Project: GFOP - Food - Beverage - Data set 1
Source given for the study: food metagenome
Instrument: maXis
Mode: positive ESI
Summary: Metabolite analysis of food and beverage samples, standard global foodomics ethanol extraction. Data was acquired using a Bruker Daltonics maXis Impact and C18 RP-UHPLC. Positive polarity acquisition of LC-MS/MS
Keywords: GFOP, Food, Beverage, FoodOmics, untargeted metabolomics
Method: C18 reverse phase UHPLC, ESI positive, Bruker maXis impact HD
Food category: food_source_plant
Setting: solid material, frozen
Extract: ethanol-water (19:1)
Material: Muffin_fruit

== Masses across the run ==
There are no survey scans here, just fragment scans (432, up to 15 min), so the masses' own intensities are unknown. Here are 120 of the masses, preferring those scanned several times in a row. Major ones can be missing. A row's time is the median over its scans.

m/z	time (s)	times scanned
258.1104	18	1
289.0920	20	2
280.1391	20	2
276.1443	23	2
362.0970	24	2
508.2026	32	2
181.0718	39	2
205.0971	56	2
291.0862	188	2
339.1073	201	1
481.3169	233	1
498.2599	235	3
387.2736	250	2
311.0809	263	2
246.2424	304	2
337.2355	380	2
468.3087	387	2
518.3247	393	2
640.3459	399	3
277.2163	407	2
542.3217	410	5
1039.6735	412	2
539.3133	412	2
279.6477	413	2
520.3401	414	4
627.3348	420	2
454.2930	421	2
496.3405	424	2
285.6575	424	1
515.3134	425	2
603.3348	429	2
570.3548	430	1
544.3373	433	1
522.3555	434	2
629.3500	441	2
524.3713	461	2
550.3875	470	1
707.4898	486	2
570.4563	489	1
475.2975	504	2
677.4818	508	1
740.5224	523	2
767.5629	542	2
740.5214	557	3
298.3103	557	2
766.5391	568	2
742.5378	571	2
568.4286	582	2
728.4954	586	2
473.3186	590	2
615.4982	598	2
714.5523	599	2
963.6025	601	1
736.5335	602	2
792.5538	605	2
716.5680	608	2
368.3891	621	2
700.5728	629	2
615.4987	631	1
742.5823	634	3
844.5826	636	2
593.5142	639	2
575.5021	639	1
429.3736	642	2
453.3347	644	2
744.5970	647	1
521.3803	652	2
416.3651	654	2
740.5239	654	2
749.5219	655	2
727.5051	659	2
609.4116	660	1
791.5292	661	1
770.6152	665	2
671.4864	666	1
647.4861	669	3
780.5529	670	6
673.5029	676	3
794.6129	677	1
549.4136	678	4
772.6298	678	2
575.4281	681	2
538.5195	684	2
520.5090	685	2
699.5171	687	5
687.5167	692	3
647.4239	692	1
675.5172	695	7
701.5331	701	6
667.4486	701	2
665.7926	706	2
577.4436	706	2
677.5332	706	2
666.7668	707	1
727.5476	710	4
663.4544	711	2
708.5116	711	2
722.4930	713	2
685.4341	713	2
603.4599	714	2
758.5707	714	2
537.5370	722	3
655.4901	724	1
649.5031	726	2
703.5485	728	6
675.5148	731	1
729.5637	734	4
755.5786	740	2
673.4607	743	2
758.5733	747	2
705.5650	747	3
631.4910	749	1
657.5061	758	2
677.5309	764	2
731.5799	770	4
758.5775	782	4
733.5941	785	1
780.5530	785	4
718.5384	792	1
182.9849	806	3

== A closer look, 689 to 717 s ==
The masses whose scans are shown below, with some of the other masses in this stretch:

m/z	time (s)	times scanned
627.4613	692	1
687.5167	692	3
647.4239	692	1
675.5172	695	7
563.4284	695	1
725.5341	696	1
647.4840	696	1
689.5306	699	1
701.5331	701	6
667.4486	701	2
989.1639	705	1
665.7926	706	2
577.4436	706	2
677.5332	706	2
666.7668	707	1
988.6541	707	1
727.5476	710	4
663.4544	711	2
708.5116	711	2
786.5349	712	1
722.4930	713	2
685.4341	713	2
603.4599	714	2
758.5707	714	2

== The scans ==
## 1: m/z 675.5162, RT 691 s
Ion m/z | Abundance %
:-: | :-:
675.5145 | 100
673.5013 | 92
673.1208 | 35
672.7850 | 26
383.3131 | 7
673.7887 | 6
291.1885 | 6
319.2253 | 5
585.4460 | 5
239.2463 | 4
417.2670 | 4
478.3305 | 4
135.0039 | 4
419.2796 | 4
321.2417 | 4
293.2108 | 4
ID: Tentative composition C39H72NaO7+. This scan alone may not settle the call.

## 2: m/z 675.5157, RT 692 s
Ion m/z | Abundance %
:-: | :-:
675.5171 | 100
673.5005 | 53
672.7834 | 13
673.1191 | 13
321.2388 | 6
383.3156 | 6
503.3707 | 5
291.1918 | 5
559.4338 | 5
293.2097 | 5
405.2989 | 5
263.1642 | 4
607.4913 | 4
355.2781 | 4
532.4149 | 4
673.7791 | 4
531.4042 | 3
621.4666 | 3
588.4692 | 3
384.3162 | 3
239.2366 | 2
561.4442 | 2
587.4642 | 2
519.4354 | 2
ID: Tentative composition C39H72NaO7+. This scan alone may not settle the call.

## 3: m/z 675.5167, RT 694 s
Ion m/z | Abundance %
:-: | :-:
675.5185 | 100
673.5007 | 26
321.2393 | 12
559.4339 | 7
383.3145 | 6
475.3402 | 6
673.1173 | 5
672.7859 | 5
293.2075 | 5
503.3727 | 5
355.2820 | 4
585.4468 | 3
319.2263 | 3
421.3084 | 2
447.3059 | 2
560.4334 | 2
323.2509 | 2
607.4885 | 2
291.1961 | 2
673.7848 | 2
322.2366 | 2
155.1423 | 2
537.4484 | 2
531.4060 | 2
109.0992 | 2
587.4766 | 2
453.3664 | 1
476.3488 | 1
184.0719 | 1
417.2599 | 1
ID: Tentative composition C39H72NaO7+. This scan alone may not settle the call.
Peaks:
- 155.1423 = C10H19O+
- 291.1961 = C18H27O3+
- 293.2075 = C16H30NaO3+
- 319.2263 = C20H31O3+
- 321.2393 = C18H34NaO3+
- 355.2820 = C19H40NaO4+
- 417.2599 = C23H38NaO5+
- 475.3402 = C27H48NaO5+
- 537.4484 = C31H62NaO5+
- 559.4339 = C33H60NaO5+
- 585.4468 = C35H62NaO5+ (C4H10O2 lost)
- 607.4885 = C35H68NaO6+ (C4H4O lost)
- 675.5185 = C39H72NaO7+ precursor

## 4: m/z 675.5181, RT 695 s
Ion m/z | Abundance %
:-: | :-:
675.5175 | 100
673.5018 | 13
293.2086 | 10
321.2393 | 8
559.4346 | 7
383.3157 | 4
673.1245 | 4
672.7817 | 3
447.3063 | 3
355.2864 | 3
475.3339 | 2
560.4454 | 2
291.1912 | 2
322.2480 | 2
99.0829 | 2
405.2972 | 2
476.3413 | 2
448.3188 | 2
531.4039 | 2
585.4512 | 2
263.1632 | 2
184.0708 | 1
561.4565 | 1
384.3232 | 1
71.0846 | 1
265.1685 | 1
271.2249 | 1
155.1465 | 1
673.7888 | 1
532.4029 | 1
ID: Tentative composition C39H72NaO7+. This scan alone may not settle the call.
Peaks:
- 71.0846 = C5H11+
- 263.1632 = C16H23O3+
- 293.2086 = C16H30NaO3+
- 321.2393 = C18H34NaO3+
- 383.3157 = C23H43O4+
- 405.2972 = C23H42NaO4+
- 447.3063 = C25H44NaO5+
- 531.4039 = C31H56NaO5+
- 559.4346 = C33H60NaO5+
- 675.5175 = C39H72NaO7+ precursor

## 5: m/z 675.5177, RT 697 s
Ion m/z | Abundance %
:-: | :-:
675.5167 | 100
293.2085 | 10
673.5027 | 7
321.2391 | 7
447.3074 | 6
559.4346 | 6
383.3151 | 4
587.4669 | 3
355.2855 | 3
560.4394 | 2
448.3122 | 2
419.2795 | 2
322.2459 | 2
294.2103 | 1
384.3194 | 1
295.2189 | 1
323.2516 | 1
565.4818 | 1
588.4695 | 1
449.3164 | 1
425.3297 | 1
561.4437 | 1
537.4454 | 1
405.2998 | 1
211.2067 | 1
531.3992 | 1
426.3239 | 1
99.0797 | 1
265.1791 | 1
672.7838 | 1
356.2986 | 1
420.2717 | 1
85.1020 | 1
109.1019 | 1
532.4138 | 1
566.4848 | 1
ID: Tentative composition C39H72NaO7+.
Peaks:
- 85.1020 = C6H13+
- 99.0797 = C6H11O+
- 109.1019 = C8H13+
- 265.1791 = C16H25O3+
- 293.2085 = C16H30NaO3+
- 321.2391 = C18H34NaO3+
- 355.2855 = C21H39O4+
- 383.3151 = C23H43O4+
- 405.2998 = C25H41O4+
- 447.3074 = C25H44NaO5+
- 559.4346 = C33H60NaO5+
- 587.4669 = C37H63O5+
- 675.5167 = C39H72NaO7+ precursor

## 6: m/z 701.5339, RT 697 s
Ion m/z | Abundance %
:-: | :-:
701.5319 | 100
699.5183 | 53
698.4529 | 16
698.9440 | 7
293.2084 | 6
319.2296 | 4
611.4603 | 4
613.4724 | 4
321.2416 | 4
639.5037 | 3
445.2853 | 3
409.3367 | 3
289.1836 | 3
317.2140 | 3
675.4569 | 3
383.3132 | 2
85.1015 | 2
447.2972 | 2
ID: Tentative composition C41H74NaO7+. This scan alone may not settle the call.

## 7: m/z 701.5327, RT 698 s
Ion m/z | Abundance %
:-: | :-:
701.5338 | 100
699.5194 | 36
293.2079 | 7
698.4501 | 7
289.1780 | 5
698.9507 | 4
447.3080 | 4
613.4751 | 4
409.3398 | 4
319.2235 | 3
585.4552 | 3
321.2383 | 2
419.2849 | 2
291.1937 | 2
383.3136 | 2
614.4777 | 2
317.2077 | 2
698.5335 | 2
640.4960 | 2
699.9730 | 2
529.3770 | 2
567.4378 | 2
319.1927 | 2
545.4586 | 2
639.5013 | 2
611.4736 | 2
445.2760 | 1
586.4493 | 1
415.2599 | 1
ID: Tentative composition C41H74NaO7+. This scan alone may not settle the call.

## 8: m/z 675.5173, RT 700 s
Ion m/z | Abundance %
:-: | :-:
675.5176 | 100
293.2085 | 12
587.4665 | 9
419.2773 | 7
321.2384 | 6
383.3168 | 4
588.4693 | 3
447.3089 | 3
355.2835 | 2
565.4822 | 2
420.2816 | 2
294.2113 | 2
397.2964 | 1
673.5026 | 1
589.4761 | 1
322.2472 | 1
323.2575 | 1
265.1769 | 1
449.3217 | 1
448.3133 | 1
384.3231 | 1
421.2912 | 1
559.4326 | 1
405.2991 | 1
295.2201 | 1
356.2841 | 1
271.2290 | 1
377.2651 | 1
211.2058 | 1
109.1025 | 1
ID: Tentative composition C39H72NaO7+.
Peaks:
- 211.2058 = C14H27O+
- 265.1769 = C14H26NaO3+
- 293.2085 = C16H30NaO3+
- 323.2575 = C20H35O3+
- 355.2835 = C21H39O4+
- 377.2651 = C21H38NaO4+
- 383.3168 = C23H43O4+
- 405.2991 = C25H41O4+
- 419.2773 = C23H40NaO5+
- 421.2912 = C23H42NaO5+
- 447.3089 = C25H44NaO5+
- 449.3217 = C25H46NaO5+
- 559.4326 = C33H60NaO5+
- 675.5176 = C39H72NaO7+ precursor

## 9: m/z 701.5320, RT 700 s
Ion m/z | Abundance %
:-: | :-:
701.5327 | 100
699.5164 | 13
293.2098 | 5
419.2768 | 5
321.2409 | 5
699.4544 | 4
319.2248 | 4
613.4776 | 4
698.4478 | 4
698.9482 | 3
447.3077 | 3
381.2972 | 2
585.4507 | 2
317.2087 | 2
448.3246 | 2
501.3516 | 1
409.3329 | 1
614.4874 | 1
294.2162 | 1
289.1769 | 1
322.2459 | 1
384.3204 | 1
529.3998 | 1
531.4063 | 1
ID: Tentative composition C41H74NaO7+. This scan alone may not settle the call.
Peaks:
- 289.1769 = C16H26NaO3+
- 293.2098 = C18H29O3+
- 317.2087 = C18H30NaO3+
- 319.2248 = C18H32NaO3+
- 321.2409 = C18H34NaO3+
- 381.2972 = C21H42NaO4+
- 419.2768 = C23H40NaO5+
- 447.3077 = C25H44NaO5+
- 585.4507 = C35H62NaO5+
- 613.4776 = C37H66NaO5+ (C4H8O2 lost)
- 614.4874 = C37H67NaO5+•
- 701.5327 = C41H74NaO7+ precursor

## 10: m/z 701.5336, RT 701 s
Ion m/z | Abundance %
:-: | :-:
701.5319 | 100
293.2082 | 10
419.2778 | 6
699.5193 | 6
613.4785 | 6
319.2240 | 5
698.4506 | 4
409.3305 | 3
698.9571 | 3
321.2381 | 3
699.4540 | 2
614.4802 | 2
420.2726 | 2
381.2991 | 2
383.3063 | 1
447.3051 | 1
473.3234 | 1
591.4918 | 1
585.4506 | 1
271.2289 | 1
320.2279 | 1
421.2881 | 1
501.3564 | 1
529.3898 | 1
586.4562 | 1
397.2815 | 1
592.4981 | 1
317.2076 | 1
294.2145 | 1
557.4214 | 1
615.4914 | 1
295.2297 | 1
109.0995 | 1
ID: Tentative composition C41H74NaO7+.
Peaks:
- 293.2082 = C16H30NaO3+
- 317.2076 = C18H30NaO3+
- 319.2240 = C18H32NaO3+
- 381.2991 = C23H41O4+
- 409.3305 = C25H45O4+
- 473.3234 = C27H46NaO5+
- 501.3564 = C29H50NaO5+
- 585.4506 = C35H62NaO5+
- 613.4785 = C37H66NaO5+ (C4H8O2 lost)
- 701.5319 = C41H74NaO7+ precursor

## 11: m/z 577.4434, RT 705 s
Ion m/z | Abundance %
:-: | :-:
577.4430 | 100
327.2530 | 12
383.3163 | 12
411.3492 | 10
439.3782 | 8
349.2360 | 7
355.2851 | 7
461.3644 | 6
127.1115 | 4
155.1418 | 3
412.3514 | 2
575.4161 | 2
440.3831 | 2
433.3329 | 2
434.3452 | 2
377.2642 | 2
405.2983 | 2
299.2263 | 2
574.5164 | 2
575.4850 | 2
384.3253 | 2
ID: Tentative composition C33H62NaO6+.
Peaks:
- 127.1115 = C8H15O+
- 327.2530 = C19H35O4+
- 349.2360 = C19H34NaO4+
- 355.2851 = C21H39O4+
- 383.3163 = C23H43O4+
- 405.2983 = C23H42NaO4+
- 439.3782 = C27H51O4+
- 577.4430 = C33H62NaO6+ precursor

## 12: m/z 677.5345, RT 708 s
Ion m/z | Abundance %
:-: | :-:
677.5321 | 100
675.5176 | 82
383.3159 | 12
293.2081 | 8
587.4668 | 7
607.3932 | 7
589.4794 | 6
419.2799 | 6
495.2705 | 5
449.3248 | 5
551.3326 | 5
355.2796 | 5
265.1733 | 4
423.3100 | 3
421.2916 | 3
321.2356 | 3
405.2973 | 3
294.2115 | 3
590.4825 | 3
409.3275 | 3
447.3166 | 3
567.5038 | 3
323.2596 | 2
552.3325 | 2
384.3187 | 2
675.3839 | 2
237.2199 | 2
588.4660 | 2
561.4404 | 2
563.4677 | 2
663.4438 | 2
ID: Tentative composition C39H74NaO7+.

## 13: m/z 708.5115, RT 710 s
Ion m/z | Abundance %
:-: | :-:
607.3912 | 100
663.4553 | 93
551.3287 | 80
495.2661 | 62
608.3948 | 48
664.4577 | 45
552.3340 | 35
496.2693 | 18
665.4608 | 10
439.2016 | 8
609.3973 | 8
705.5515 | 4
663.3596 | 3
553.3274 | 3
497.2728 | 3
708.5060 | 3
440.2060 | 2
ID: Formula candidates: C44H71NO4P+, score 0.13. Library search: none.

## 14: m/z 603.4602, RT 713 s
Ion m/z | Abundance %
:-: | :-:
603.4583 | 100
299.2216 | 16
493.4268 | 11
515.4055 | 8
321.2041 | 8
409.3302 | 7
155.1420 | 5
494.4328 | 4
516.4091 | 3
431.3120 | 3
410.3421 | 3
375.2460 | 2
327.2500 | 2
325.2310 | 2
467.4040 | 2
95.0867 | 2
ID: Tentative composition C35H64NaO6+.
Peaks:
- 155.1420 = C10H19O+
- 299.2216 = C17H31O4+
- 321.2041 = C17H30NaO4+
- 327.2500 = C17H36NaO4+
- 431.3120 = C25H44NaO4+
- 493.4268 = C31H57O4+
- 515.4055 = C31H56NaO4+ (C4H8O2 lost)
- 603.4583 = C35H64NaO6+ precursor

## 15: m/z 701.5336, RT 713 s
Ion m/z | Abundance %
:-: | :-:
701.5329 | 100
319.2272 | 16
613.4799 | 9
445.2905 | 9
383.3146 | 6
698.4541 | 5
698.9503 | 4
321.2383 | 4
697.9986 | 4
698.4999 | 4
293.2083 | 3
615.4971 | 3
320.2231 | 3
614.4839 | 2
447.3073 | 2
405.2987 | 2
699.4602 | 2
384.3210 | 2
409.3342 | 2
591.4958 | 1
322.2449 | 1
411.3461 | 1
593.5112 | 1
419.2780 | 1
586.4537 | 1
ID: Tentative composition C41H74NaO7+.
Peaks:
- 293.2083 = C16H30NaO3+
- 319.2272 = C20H31O3+
- 383.3146 = C23H43O4+
- 411.3461 = C25H47O4+
- 445.2905 = C25H42NaO5+
- 447.3073 = C25H44NaO5+
- 593.5112 = C35H70NaO5+
- 701.5329 = C41H74NaO7+ precursor

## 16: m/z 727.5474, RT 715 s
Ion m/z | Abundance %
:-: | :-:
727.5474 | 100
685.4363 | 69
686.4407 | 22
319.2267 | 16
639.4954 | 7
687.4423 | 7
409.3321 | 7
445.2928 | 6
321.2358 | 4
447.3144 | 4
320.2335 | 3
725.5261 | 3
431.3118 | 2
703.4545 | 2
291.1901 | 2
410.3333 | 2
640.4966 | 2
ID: Tentative composition C43H76NaO7+.

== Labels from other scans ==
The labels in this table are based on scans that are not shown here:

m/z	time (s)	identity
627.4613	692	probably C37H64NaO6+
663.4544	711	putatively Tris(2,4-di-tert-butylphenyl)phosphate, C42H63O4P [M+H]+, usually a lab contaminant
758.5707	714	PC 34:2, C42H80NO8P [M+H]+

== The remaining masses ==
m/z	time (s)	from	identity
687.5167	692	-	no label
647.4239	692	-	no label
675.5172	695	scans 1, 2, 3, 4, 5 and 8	tentatively C39H72NaO7+
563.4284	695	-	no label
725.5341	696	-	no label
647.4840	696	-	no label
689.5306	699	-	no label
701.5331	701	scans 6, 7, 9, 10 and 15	tentatively C41H74NaO7+
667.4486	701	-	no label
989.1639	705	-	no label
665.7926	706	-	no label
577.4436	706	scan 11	tentatively C33H62NaO6+
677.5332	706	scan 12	tentatively C39H74NaO7+
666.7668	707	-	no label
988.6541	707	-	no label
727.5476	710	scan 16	tentatively C43H76NaO7+
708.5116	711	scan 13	no label
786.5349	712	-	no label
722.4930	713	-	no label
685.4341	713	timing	probably [M+Na]+ of the molecule that gives 663.4544 (putatively Tris(2,4-di-tert-butylphenyl)phosphate), usually a lab contaminant
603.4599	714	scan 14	tentatively C35H64NaO6+

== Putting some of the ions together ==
- At 711 s, 2 masses probably come from one molecule, putatively Tris(2,4-di-tert-butylphenyl)phosphate (C42H63O4P), usually a lab contaminant: 663.4544 [M+H]+ and 685.4341 [M+Na]+.